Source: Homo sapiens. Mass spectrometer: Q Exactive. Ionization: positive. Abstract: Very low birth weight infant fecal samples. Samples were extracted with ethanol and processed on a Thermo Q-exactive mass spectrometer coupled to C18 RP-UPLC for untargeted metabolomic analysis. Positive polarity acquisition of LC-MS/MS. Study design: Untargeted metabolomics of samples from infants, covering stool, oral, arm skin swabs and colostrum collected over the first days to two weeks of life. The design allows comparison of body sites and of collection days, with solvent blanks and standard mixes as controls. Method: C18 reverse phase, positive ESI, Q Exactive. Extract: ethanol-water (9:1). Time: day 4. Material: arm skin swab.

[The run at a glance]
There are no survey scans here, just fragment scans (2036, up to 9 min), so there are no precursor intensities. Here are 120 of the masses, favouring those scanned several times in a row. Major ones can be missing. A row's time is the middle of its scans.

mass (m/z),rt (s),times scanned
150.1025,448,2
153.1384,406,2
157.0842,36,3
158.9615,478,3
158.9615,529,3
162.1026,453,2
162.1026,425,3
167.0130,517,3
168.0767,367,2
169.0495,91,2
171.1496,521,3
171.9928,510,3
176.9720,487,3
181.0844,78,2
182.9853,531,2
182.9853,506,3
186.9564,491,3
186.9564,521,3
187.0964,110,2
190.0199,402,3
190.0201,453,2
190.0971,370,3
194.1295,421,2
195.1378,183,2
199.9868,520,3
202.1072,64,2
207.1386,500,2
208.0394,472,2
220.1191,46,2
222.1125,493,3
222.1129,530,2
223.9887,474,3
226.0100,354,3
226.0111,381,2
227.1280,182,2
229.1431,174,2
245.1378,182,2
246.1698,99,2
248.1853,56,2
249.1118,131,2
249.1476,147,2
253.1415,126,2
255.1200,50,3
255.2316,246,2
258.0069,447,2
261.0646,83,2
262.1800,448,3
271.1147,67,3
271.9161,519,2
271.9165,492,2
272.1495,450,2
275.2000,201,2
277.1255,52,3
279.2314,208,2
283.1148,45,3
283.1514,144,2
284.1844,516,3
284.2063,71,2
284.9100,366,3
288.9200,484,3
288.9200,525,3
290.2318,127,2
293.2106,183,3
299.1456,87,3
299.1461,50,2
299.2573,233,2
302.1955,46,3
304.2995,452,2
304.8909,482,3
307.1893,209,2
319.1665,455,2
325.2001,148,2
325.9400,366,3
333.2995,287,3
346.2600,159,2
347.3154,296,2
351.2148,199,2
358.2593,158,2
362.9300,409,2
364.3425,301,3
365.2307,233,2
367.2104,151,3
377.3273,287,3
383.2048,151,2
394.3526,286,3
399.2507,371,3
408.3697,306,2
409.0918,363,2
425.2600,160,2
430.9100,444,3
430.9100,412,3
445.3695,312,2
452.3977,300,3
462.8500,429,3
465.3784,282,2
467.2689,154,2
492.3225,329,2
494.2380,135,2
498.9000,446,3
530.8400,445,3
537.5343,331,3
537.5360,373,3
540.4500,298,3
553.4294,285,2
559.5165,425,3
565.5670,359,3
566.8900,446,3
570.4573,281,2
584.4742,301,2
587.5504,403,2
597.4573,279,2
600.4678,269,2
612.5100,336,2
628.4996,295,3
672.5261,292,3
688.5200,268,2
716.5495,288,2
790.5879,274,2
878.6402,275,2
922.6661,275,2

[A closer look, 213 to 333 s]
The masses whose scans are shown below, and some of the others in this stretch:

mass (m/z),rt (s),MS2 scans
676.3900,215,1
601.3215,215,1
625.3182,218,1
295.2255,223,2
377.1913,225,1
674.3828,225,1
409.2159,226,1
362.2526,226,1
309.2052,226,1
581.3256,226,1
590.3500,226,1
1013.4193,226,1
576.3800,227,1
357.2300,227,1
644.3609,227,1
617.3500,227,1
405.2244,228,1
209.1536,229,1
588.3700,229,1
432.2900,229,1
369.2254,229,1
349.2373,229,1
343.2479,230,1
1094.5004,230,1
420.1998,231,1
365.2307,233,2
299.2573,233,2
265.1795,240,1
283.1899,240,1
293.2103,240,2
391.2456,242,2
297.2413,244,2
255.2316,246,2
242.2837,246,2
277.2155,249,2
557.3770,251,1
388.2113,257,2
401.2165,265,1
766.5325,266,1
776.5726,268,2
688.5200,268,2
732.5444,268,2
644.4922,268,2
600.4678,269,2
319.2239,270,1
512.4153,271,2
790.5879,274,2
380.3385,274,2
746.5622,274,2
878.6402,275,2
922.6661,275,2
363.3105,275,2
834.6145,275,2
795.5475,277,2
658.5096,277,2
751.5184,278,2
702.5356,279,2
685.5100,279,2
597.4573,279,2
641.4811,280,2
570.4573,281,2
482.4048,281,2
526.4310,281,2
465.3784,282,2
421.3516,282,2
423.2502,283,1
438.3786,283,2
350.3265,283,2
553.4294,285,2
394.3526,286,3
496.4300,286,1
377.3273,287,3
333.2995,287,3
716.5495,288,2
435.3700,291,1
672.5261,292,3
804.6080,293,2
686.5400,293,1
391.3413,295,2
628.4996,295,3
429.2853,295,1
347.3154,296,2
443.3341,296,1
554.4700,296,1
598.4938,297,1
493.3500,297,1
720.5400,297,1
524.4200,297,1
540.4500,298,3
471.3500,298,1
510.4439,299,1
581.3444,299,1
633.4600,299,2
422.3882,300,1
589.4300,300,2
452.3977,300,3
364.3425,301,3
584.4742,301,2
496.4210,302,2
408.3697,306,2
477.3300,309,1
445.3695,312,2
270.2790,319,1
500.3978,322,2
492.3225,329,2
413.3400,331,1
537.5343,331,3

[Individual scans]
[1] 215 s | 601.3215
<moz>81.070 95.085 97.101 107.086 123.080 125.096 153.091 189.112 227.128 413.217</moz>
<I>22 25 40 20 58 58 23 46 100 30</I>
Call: C30H49O12+; most likely C30H48O12 as [M+H]+. No structure assigned.
Assigned peaks: 413.217 C21H33O8+ (loss of C9H16O4); 227.128 C12H19O4+; 189.112 C9H17O4+; 153.091 C9H13O2+; 125.096 C8H13O+; 107.086 C8H11+; 97.101 C7H13+; 95.085 C7H11+; 81.070 C6H9+

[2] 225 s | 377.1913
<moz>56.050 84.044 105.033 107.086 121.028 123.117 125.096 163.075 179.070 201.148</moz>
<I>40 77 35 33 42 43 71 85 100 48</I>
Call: Small ions: 123.117 C9H15+, 107.086 C8H11+, 84.044 C4H6NO+, 56.050 C3H6N+. Often a marker: 84.044 (glutamate or glutamine fragment); isomers are possible. No formula scored well. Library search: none.

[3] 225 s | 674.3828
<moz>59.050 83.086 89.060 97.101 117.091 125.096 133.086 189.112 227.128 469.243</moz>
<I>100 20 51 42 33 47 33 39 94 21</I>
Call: Small ions: 97.101 C7H13+, 89.060 C4H9O2+, 83.086 C6H11+, 59.050 C3H7O+. Often a marker: 89.060 (polyethylene glycol unit); isomers are possible. No formula scored well. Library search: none.

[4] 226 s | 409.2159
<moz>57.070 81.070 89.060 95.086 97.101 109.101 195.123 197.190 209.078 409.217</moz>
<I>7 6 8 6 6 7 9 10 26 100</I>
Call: Small ions: 109.101 C8H13+, 97.101 C7H13+, 95.086 C7H11+, 89.060 C4H9O2+, 81.070 C6H9+, 57.070 C4H9+. Often a marker: 89.060 (polyethylene glycol unit); isomers are possible. No formula scored well. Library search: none.

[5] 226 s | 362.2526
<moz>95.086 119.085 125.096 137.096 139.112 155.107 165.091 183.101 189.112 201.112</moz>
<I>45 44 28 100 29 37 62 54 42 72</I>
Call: Ion formula probably C18H36NO6+. A better scan would help confirm this.
Assigned peaks: 201.112 C10H17O4+ (loss of C8H19NO2); 189.112 C9H17O4+ (loss of C9H19NO2); 183.101 C10H15O3+; 165.091 C10H13O2+; 155.107 C9H15O2+; 139.112 C9H15O+; 137.096 C9H13O+; 125.096 C8H13O+; 119.085 C9H11+; 95.086 C7H11+

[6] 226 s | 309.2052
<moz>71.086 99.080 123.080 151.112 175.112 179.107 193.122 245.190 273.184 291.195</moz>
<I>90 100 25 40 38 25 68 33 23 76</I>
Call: Tentatively the lipid FA 18:4;O2 (C18H28O4, [M+H]+).
Assigned peaks: 291.195 C18H27O3+ (loss of H2O); 273.184 C18H25O2+ (loss of 2 H2O); 245.190 C17H25O+ (loss of CH2O2 + H2O); 193.122 C12H17O2+ (loss of C6H12O2); 179.107 C11H15O2+ (loss of C7H14O2); 175.112 C12H15O+ (loss of C6H14O3); 151.112 C10H15O+ (loss of C8H14O3); 99.080 C6H11O+; 71.086 C5H11+

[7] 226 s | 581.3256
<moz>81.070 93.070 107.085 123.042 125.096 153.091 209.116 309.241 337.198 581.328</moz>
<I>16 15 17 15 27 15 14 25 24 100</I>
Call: Small ions: 107.085 C8H11+, 93.070 C7H9+, 81.070 C6H9+. No formula scored well. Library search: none.

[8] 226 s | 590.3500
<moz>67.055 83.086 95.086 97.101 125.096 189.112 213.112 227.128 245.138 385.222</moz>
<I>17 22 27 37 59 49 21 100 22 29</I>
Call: Small ions: 97.101 C7H13+, 95.086 C7H11+, 83.086 C6H11+, 67.055 C5H7+. No formula scored well. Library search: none.

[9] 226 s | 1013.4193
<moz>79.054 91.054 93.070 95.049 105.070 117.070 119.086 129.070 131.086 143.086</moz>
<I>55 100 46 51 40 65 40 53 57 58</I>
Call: Small ions: 143.086 C11H11+, 131.086 C10H11+, 129.070 C10H9+, 119.086 C9H11+, 117.070 C9H9+, 105.070 C8H9+, 93.070 C7H9+, 91.054 C7H7+, 79.054 C6H7+. Often a marker: 91.054 (benzyl or tropylium); isomers are possible. No formula scored well. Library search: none.

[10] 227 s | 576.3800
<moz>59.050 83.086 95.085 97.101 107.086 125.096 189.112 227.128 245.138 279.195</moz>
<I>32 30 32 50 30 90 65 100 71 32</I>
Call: Small ions: 107.086 C8H11+, 97.101 C7H13+, 95.085 C7H11+, 83.086 C6H11+, 59.050 C3H7O+. Candidate ion formulas, none certain: C33H55NO5P+, score 0.18. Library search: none.

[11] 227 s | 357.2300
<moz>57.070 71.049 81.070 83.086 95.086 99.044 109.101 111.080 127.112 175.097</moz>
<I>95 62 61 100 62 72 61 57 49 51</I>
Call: Small ions: 109.101 C8H13+, 95.086 C7H11+, 83.086 C6H11+, 81.070 C6H9+, 71.049 C4H7O+, 57.070 C4H9+. No formula scored well. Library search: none.

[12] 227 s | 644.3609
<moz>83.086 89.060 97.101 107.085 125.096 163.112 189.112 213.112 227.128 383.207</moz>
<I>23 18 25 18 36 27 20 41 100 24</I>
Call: Small ions: 107.085 C8H11+, 97.101 C7H13+, 89.060 C4H9O2+, 83.086 C6H11+. Often a marker: 89.060 (polyethylene glycol unit); isomers are possible. No formula scored well. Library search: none.

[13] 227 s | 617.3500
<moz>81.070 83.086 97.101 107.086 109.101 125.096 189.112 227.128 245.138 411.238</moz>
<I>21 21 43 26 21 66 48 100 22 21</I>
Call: Ion formula probably C31H53O12+.
Assigned peaks: 411.238 C22H35O7+; 245.138 C12H21O5+; 227.128 C12H19O4+; 189.112 C9H17O4+; 125.096 C8H13O+; 109.101 C8H13+; 107.086 C8H11+; 97.101 C7H13+; 83.086 C6H11+; 81.070 C6H9+

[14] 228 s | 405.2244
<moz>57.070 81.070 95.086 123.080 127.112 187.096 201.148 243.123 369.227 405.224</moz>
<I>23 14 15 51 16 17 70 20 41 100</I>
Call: Ion formula probably C21H34NaO6+. Another ion of the same compound would help confirm this.
Assigned peaks: 405.224 C21H34NaO6+ (precursor); 243.123 C12H19O5+ (loss of C9H15NaO); 201.148 C11H21O3+; 187.096 C9H15O4+; 127.112 C8H15O+; 95.086 C7H11+; 81.070 C6H9+; 57.070 C4H9+

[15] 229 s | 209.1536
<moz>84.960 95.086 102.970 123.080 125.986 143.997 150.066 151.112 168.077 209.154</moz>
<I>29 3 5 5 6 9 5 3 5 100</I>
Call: C13H21O2+; most likely C13H20O2 as [M+H]+. No structure assigned.

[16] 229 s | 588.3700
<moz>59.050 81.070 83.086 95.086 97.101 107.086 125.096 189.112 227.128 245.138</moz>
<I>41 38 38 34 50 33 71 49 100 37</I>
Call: C30H54NO10+; most likely C30H50O10 as [M+NH4]+. No structure assigned.
Assigned peaks: 245.138 C12H21O5+; 227.128 C12H19O4+; 189.112 C9H17O4+; 125.096 C8H13O+; 107.086 C8H11+; 97.101 C7H13+; 95.086 C7H11+; 83.086 C6H11+; 81.070 C6H9+; 59.050 C3H7O+

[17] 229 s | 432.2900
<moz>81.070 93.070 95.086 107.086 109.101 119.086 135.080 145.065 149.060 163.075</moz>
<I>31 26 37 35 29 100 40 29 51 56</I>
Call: Candidate ion formulas, none certain: C29H38NO2+, score 0.73. If C29H38NO2+: fragment formulas: 163.075 C10H11O2+, 149.060 C9H9O2+, 145.065 C10H9O+, 135.080 C9H11O+, 119.086 C9H11+, 109.101 C8H13+, 107.086 C8H11+, 95.086 C7H11+, 93.070 C7H9+, 81.070 C6H9+. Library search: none.

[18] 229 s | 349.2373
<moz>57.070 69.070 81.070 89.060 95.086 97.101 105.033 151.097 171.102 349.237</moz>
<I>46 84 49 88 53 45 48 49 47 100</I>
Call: C21H33O4+; most likely C21H32O4 as [M+H]+. No structure assigned.
Assigned peaks: 349.237 C21H33O4+ (precursor); 171.102 C9H15O3+ (loss of C12H18O); 151.097 C6H15O4+ (loss of C15H18); 105.033 C7H5O+; 97.101 C7H13+; 95.086 C7H11+; 81.070 C6H9+; 69.070 C5H9+; 57.070 C4H9+

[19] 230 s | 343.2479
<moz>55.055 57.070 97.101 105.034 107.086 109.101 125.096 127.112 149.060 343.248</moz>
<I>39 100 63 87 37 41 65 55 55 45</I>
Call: Ion formula probably C19H35O5+.
Assigned peaks: 343.248 C19H35O5+ (precursor); 149.060 C9H9O2+; 127.112 C8H15O+; 125.096 C8H13O+; 109.101 C8H13+; 107.086 C8H11+; 105.034 C7H5O+; 97.101 C7H13+; 57.070 C4H9+; 55.055 C4H7+

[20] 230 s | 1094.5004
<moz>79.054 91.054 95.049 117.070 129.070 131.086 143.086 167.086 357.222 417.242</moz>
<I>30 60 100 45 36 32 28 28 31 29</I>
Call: Small ions: 143.086 C11H11+, 131.086 C10H11+, 129.070 C10H9+, 117.070 C9H9+, 91.054 C7H7+, 79.054 C6H7+. Often a marker: 91.054 (benzyl or tropylium); isomers are possible. No formula scored well. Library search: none.

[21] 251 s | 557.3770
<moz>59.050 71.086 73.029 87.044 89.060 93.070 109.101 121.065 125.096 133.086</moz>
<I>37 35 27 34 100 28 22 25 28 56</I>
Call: Small ions: 109.101 C8H13+, 93.070 C7H9+, 89.060 C4H9O2+, 87.044 C4H7O2+, 73.029 C3H5O2+, 71.086 C5H11+, 59.050 C3H7O+. Often a marker: 89.060 (polyethylene glycol unit); isomers are possible. No formula scored well. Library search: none.

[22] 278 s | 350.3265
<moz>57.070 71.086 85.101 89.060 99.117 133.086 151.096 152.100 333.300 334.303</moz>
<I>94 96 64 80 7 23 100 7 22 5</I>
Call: Tentatively 2-[2-(2-tridecoxyethoxy)ethoxy]ethanol, CCCCCCCCCCCCCOCCOCCOCCO or a related isomer (C19H40O4, [M+NH4]+). Likely class: Organooxygen compounds.
Assigned peaks: 333.300 C19H41O4+ (loss of NH3); 151.096 C6H15O4+ (loss of C13H29N); 99.117 C7H15+; 85.101 C6H13+; 71.086 C5H11+; 57.070 C4H9+

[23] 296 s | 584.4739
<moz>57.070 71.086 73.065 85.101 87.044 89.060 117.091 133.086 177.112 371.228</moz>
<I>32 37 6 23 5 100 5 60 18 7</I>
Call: Tentatively CCCCCCCCCCCCCCOCCOCCOCCOCCOCCOCCOCCOCCO or a related isomer (C30H62O9, [M+NH4]+). Likely class: Organooxygen compounds.
Assigned peaks: 371.228 C16H35O9+; 177.112 C8H17O4+; 133.086 C6H13O3+; 117.091 C6H13O2+; 89.060 C4H9O2+; 87.044 C4H7O2+; 85.101 C6H13+; 73.065 C4H9O+; 71.086 C5H11+; 57.070 C4H9+

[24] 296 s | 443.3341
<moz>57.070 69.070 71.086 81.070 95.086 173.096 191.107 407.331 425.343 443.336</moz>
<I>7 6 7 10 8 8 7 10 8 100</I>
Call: Ion formula probably C23H48NaO6+. Another ion of the same compound would help confirm this.
Assigned peaks: 443.336 C23H48NaO6+ (precursor); 95.086 C7H11+; 81.070 C6H9+; 71.086 C5H11+; 69.070 C5H9+; 57.070 C4H9+

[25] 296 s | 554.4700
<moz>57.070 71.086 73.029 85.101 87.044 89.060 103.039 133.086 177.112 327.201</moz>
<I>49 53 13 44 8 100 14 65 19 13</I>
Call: Small ions: 103.039 C4H7O3+, 89.060 C4H9O2+, 87.044 C4H7O2+, 85.101 C6H13+, 73.029 C3H5O2+, 71.086 C5H11+, 57.070 C4H9+. Often a marker: 89.060 (polyethylene glycol unit); isomers are possible. No formula scored well. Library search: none.

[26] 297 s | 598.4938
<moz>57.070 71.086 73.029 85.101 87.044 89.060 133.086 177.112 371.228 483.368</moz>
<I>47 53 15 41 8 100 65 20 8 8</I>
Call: Small ions: 89.060 C4H9O2+, 87.044 C4H7O2+, 85.101 C6H13+, 73.029 C3H5O2+, 71.086 C5H11+, 57.070 C4H9+. Often a marker: 89.060 (polyethylene glycol unit); isomers are possible. No formula scored well. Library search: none.

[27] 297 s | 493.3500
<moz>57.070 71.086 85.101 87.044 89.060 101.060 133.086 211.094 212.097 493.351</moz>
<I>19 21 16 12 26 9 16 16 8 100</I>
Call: Small ions: 133.086 C6H13O3+, 89.060 C4H9O2+, 87.044 C4H7O2+, 85.101 C6H13+, 71.086 C5H11+, 57.070 C4H9+. Often a marker: 133.086 (polyethylene glycol unit), 89.060 (polyethylene glycol unit); isomers are possible. Candidate ion formulas, none certain: C29H49O6+, score 0.26. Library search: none.

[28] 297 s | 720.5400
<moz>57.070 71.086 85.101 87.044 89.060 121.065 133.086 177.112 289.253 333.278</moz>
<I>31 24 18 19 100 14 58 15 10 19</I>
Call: Small ions: 89.060 C4H9O2+, 87.044 C4H7O2+, 85.101 C6H13+, 71.086 C5H11+, 57.070 C4H9+. Often a marker: 89.060 (polyethylene glycol unit); isomers are possible. No formula scored well. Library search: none.

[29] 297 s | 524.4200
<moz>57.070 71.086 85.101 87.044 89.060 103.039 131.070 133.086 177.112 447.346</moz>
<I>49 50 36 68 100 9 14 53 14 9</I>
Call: Small ions: 103.039 C4H7O3+, 89.060 C4H9O2+, 87.044 C4H7O2+, 85.101 C6H13+, 71.086 C5H11+, 57.070 C4H9+. Often a marker: 89.060 (polyethylene glycol unit); isomers are possible. No formula scored well. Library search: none.

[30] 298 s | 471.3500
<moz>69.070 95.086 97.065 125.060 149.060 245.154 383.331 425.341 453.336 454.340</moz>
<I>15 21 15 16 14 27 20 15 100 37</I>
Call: Ion formula probably C30H47O4+. A better scan would help confirm this.
Assigned peaks: 453.336 C30H45O3+ (loss of H2O); 425.341 C29H45O2+ (loss of CH2O2); 383.331 C27H43O+ (loss of C3H4O3); 245.154 C16H21O2+; 149.060 C9H9O2+; 125.060 C7H9O2+; 97.065 C6H9O+; 95.086 C7H11+; 69.070 C5H9+

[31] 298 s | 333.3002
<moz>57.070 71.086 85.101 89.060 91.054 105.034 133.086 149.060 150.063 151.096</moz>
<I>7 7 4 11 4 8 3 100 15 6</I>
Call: This mass peaks at the same time as that of scan 22, and the two masses fit one molecule, C19H40O4, as [M+NH4]+ there and [M+H]+ here. So this ion is probably C19H41O4+.

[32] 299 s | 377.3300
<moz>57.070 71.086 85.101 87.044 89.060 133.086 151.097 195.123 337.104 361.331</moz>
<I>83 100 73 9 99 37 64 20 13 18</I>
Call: Small ions: 89.060 C4H9O2+, 87.044 C4H7O2+, 85.101 C6H13+, 71.086 C5H11+, 57.070 C4H9+. Often a marker: 89.060 (polyethylene glycol unit); isomers are possible. No formula scored well. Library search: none.

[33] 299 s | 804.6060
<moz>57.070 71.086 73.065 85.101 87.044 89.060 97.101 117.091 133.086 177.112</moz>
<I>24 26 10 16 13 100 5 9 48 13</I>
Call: Tentatively CCCCCCCCCCCCCCOCCOCCOCCOCCOCCOCCOCCOCCOCCOCCOCCOCCOCCO or a related isomer (C40H82O14, [M+NH4]+). Likely class: Organooxygen compounds.
Assigned peaks: 177.112 C8H17O4+; 133.086 C6H13O3+; 117.091 C6H13O2+; 97.101 C7H13+; 89.060 C4H9O2+; 87.044 C4H7O2+; 85.101 C6H13+; 73.065 C4H9O+; 71.086 C5H11+; 57.070 C4H9+

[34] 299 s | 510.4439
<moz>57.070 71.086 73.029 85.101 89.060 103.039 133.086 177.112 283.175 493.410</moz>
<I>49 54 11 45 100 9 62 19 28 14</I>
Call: Small ions: 103.039 C4H7O3+, 89.060 C4H9O2+, 85.101 C6H13+, 73.029 C3H5O2+, 71.086 C5H11+, 57.070 C4H9+. Often a marker: 89.060 (polyethylene glycol unit); isomers are possible. No formula scored well. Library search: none.

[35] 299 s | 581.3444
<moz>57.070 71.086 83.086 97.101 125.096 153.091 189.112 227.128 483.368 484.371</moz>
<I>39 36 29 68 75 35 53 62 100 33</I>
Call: Probably PA 25:1;O2, C28H53O10P, as [M+H]+.
Assigned peaks: 483.368 C28H51O6+ (loss of H3PO4); 227.128 C12H19O4+; 189.112 C9H17O4+; 153.091 C9H13O2+; 125.096 C8H13O+; 97.101 C7H13+; 83.086 C6H11+; 71.086 C5H11+; 57.070 C4H9+

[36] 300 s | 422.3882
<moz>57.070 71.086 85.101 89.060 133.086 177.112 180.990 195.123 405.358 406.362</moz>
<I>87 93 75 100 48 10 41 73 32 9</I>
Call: Small ions: 89.060 C4H9O2+, 85.101 C6H13+, 71.086 C5H11+, 57.070 C4H9+. Often a marker: 89.060 (polyethylene glycol unit); isomers are possible. No formula scored well. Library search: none.

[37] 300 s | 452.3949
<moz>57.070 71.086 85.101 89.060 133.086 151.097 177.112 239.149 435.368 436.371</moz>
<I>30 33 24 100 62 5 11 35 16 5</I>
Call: Tentatively CCCCCCCCCCCCCCOCCOCCOCCOCCOCCO or a related isomer (C24H50O6, [M+NH4]+). Likely class: Organooxygen compounds.
Assigned peaks: 435.368 C24H51O6+ (loss of NH3); 239.149 C10H23O6+; 151.097 C6H15O4+; 85.101 C6H13+; 71.086 C5H11+; 57.070 C4H9+

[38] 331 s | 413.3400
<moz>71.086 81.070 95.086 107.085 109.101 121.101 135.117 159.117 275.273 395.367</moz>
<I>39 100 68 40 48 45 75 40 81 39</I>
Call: The ion is C28H45O2+.
Assigned peaks: 275.273 C20H35+ (loss of C8H10O2); 159.117 C12H15+; 135.117 C10H15+; 121.101 C9H13+; 109.101 C8H13+; 107.085 C8H11+; 95.086 C7H11+; 81.070 C6H9+; 71.086 C5H11+

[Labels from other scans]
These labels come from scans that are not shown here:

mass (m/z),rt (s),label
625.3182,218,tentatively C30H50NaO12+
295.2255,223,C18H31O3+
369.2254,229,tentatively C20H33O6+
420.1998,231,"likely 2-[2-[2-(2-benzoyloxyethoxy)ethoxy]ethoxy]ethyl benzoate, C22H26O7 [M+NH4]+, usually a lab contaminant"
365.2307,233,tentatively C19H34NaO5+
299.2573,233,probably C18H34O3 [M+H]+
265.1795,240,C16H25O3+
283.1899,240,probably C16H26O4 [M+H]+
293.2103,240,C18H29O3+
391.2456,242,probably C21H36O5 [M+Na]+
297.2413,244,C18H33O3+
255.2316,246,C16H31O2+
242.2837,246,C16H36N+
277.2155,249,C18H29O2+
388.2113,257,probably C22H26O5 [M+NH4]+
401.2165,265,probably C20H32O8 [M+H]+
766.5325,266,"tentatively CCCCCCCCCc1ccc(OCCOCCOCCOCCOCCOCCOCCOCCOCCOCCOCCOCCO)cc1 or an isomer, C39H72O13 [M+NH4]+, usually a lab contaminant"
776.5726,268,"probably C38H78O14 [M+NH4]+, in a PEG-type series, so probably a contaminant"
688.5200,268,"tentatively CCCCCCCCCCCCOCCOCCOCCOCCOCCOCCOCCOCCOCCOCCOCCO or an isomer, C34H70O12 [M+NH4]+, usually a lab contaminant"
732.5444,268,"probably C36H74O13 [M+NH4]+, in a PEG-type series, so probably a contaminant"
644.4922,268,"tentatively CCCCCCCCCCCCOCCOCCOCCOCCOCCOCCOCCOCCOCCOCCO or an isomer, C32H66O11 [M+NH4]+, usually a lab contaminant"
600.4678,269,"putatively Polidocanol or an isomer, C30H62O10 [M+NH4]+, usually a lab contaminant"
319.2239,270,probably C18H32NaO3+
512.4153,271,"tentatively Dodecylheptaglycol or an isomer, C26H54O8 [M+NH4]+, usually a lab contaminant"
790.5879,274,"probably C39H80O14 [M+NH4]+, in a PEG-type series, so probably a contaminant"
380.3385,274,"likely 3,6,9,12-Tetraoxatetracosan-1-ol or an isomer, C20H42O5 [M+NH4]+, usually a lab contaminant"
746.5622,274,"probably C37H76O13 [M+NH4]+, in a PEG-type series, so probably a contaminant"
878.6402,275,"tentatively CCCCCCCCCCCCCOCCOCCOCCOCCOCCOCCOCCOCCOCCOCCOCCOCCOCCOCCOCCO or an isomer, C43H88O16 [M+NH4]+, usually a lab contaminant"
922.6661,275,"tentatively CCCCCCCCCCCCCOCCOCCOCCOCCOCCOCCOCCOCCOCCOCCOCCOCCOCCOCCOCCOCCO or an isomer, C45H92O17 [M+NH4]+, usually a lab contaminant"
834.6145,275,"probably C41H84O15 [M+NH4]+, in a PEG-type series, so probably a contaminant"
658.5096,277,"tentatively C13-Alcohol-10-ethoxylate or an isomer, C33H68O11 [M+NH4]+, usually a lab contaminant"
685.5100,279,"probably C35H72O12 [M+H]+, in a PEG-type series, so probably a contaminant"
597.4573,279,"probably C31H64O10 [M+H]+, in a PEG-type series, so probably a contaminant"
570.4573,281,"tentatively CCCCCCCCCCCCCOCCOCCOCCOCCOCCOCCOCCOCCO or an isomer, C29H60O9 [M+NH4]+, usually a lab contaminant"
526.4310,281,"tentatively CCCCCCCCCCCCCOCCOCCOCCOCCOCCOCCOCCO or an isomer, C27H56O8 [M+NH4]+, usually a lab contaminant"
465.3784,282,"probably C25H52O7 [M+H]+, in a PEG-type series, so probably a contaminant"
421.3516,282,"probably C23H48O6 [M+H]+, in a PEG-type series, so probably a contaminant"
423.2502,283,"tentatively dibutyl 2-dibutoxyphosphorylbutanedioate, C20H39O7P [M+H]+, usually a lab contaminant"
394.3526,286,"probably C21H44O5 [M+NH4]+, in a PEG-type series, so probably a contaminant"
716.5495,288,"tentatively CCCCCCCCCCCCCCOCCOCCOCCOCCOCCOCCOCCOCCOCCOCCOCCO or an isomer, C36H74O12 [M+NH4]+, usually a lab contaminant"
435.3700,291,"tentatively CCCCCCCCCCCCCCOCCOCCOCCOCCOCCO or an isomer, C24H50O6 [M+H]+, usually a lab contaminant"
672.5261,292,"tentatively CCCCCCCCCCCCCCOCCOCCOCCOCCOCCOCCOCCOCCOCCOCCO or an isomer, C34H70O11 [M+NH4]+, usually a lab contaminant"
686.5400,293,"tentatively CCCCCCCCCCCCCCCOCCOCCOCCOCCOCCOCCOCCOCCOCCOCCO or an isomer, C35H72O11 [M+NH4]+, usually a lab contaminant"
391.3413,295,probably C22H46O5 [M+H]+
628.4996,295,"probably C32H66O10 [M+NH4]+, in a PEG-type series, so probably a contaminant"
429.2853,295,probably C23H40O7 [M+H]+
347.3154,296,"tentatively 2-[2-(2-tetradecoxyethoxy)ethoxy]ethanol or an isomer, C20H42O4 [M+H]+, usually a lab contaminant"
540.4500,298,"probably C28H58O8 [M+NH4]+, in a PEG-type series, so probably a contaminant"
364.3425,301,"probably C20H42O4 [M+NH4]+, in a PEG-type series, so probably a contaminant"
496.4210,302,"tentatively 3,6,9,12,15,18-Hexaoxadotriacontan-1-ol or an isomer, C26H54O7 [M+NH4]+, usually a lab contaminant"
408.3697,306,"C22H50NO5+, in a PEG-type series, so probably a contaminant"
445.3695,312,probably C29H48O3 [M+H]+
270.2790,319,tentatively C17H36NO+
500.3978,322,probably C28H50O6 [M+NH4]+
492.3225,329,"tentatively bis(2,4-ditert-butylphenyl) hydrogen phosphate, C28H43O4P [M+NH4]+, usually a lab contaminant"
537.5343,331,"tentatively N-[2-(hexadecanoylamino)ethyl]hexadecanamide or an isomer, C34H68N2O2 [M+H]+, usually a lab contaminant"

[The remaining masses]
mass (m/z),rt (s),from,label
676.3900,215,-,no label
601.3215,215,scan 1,probably C30H48O12 [M+H]+
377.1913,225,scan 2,no label
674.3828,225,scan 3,no label
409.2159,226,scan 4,no label
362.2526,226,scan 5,tentatively C18H36NO6+
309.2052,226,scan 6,"tentatively FA 18:4;O2, C18H28O4 [M+H]+"
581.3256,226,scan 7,no label
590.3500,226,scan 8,no label
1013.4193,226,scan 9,no label
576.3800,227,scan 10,no label
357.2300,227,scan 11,no label
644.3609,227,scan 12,no label
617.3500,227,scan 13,tentatively C31H53O12+
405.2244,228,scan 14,tentatively C21H34NaO6+
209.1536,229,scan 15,probably C13H20O2 [M+H]+
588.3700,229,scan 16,probably C30H50O10 [M+NH4]+
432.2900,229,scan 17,no label
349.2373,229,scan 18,probably C21H32O4 [M+H]+
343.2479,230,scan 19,tentatively C19H35O5+
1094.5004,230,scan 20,no label
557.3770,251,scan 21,no label
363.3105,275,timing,"probably [M+H]+ of the molecule that gives 380.3385 (likely 3,6,9,12-Tetraoxatetracosan-1-ol or an isomer), usually a lab contaminant"
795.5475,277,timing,"probably [M+Na]+ of the molecule that gives 790.5879 (C39H80O14), in a PEG-type series, so probably a contaminant"
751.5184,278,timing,"probably [M+Na]+ of the molecule that gives 746.5622 (C37H76O13), in a PEG-type series, so probably a contaminant"
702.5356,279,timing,"probably [M+NH4]+ of the molecule that gives 685.5100 (C35H72O12), in a PEG-type series, so probably a contaminant"
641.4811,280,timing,"probably [M+H]+ of the molecule that gives 658.5096 (tentatively C13-Alcohol-10-ethoxylate or an isomer), usually a lab contaminant"
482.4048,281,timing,"probably [M+NH4]+ of the molecule that gives 465.3784 (C25H52O7), in a PEG-type series, so probably a contaminant"
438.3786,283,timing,"probably [M+NH4]+ of the molecule that gives 421.3516 (C23H48O6), in a PEG-type series, so probably a contaminant"
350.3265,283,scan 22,"tentatively 2-[2-(2-tridecoxyethoxy)ethoxy]ethanol or an isomer, C19H40O4 [M+NH4]+, usually a lab contaminant"
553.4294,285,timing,"probably [M+H]+ of the molecule that gives 570.4573 (tentatively CCCCCCCCCCCCCOCCOCCOCCOCCOCCOCCOCCOCCO or an isomer), usually a lab contaminant"
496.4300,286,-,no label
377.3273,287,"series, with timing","probably [M+H]+ of the molecule that gives 394.3526 (C21H44O5), in a PEG-type series, so probably a contaminant"
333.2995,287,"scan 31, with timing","probably [M+H]+ of the molecule that gives 350.3265 (tentatively 2-[2-(2-tridecoxyethoxy)ethoxy]ethanol or an isomer), usually a lab contaminant"
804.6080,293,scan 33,"tentatively CCCCCCCCCCCCCCOCCOCCOCCOCCOCCOCCOCCOCCOCCOCCOCCOCCOCCO or an isomer, C40H82O14 [M+NH4]+, usually a lab contaminant"
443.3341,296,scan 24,tentatively C23H48NaO6+
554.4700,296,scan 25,no label
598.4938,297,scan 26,no label
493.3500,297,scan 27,no label
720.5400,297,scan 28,no label
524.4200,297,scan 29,no label
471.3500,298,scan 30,tentatively C30H47O4+
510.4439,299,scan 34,no label
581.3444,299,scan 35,"likely PA 25:1;O2, C28H53O10P [M+H]+"
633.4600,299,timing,"probably [M+Na]+ of the molecule that gives 628.4996 (C32H66O10), in a PEG-type series, so probably a contaminant"
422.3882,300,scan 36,no label
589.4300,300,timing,"probably [M+Na]+ of the molecule that gives 584.4742 (tentatively CCCCCCCCCCCCCCOCCOCCOCCOCCOCCOCCOCCOCCO or an isomer), usually a lab contaminant"
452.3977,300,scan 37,"tentatively CCCCCCCCCCCCCCOCCOCCOCCOCCOCCO or an isomer, C24H50O6 [M+NH4]+, usually a lab contaminant"
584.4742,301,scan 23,"tentatively CCCCCCCCCCCCCCOCCOCCOCCOCCOCCOCCOCCOCCO or an isomer, C30H62O9 [M+NH4]+, usually a lab contaminant"
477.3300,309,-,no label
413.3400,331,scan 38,C28H45O2+

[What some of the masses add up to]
- At 274 s, 2 masses probably come from one molecule, C39H80O14, in a PEG-type series, so probably a contaminant: 790.5879 [M+NH4]+ and 795.5475 [M+Na]+.
- At 274 s, 2 masses probably come from one molecule, likely 3,6,9,12-Tetraoxatetracosan-1-ol or an isomer (C20H42O5), usually a lab contaminant: 380.3385 [M+NH4]+ and 363.3105 [M+H]+.
- At 274 s, 2 masses probably come from one molecule, C37H76O13, in a PEG-type series, so probably a contaminant: 746.5622 [M+NH4]+ and 751.5184 [M+Na]+.
- At 277 s, 2 masses probably come from one molecule, tentatively C13-Alcohol-10-ethoxylate or an isomer (C33H68O11), usually a lab contaminant: 658.5096 [M+NH4]+ and 641.4811 [M+H]+.
- At 279 s, 2 masses probably come from one molecule, C35H72O12, in a PEG-type series, so probably a contaminant: 685.5100 [M+H]+ and 702.5356 [M+NH4]+.
- At 281 s, 2 masses probably come from one molecule, tentatively CCCCCCCCCCCCCOCCOCCOCCOCCOCCOCCOCCOCCO or an isomer (C29H60O9), usually a lab contaminant: 570.4573 [M+NH4]+ and 553.4294 [M+H]+.
- At 282 s, 2 masses probably come from one molecule, C25H52O7, in a PEG-type series, so probably a contaminant: 465.3784 [M+H]+ and 482.4048 [M+NH4]+.
- At 282 s, 2 masses probably come from one molecule, C23H48O6, in a PEG-type series, so probably a contaminant: 421.3516 [M+H]+ and 438.3786 [M+NH4]+.
- At 283 s, 2 masses probably come from one molecule, tentatively 2-[2-(2-tridecoxyethoxy)ethoxy]ethanol or an isomer (C19H40O4), usually a lab contaminant: 350.3265 [M+NH4]+ and 333.2995 [M+H]+.
- At 286 s, 2 masses probably come from one molecule, C21H44O5, in a PEG-type series, so probably a contaminant: 394.3526 [M+NH4]+ and 377.3273 [M+H]+.
- At 295 s, 2 masses probably come from one molecule, C32H66O10, in a PEG-type series, so probably a contaminant: 628.4996 [M+NH4]+ and 633.4600 [M+Na]+.
- At 301 s, 2 masses probably come from one molecule, tentatively CCCCCCCCCCCCCCOCCOCCOCCOCCOCCOCCOCCOCCO or an isomer (C30H62O9), usually a lab contaminant: 584.4742 [M+NH4]+ and 589.4300 [M+Na]+.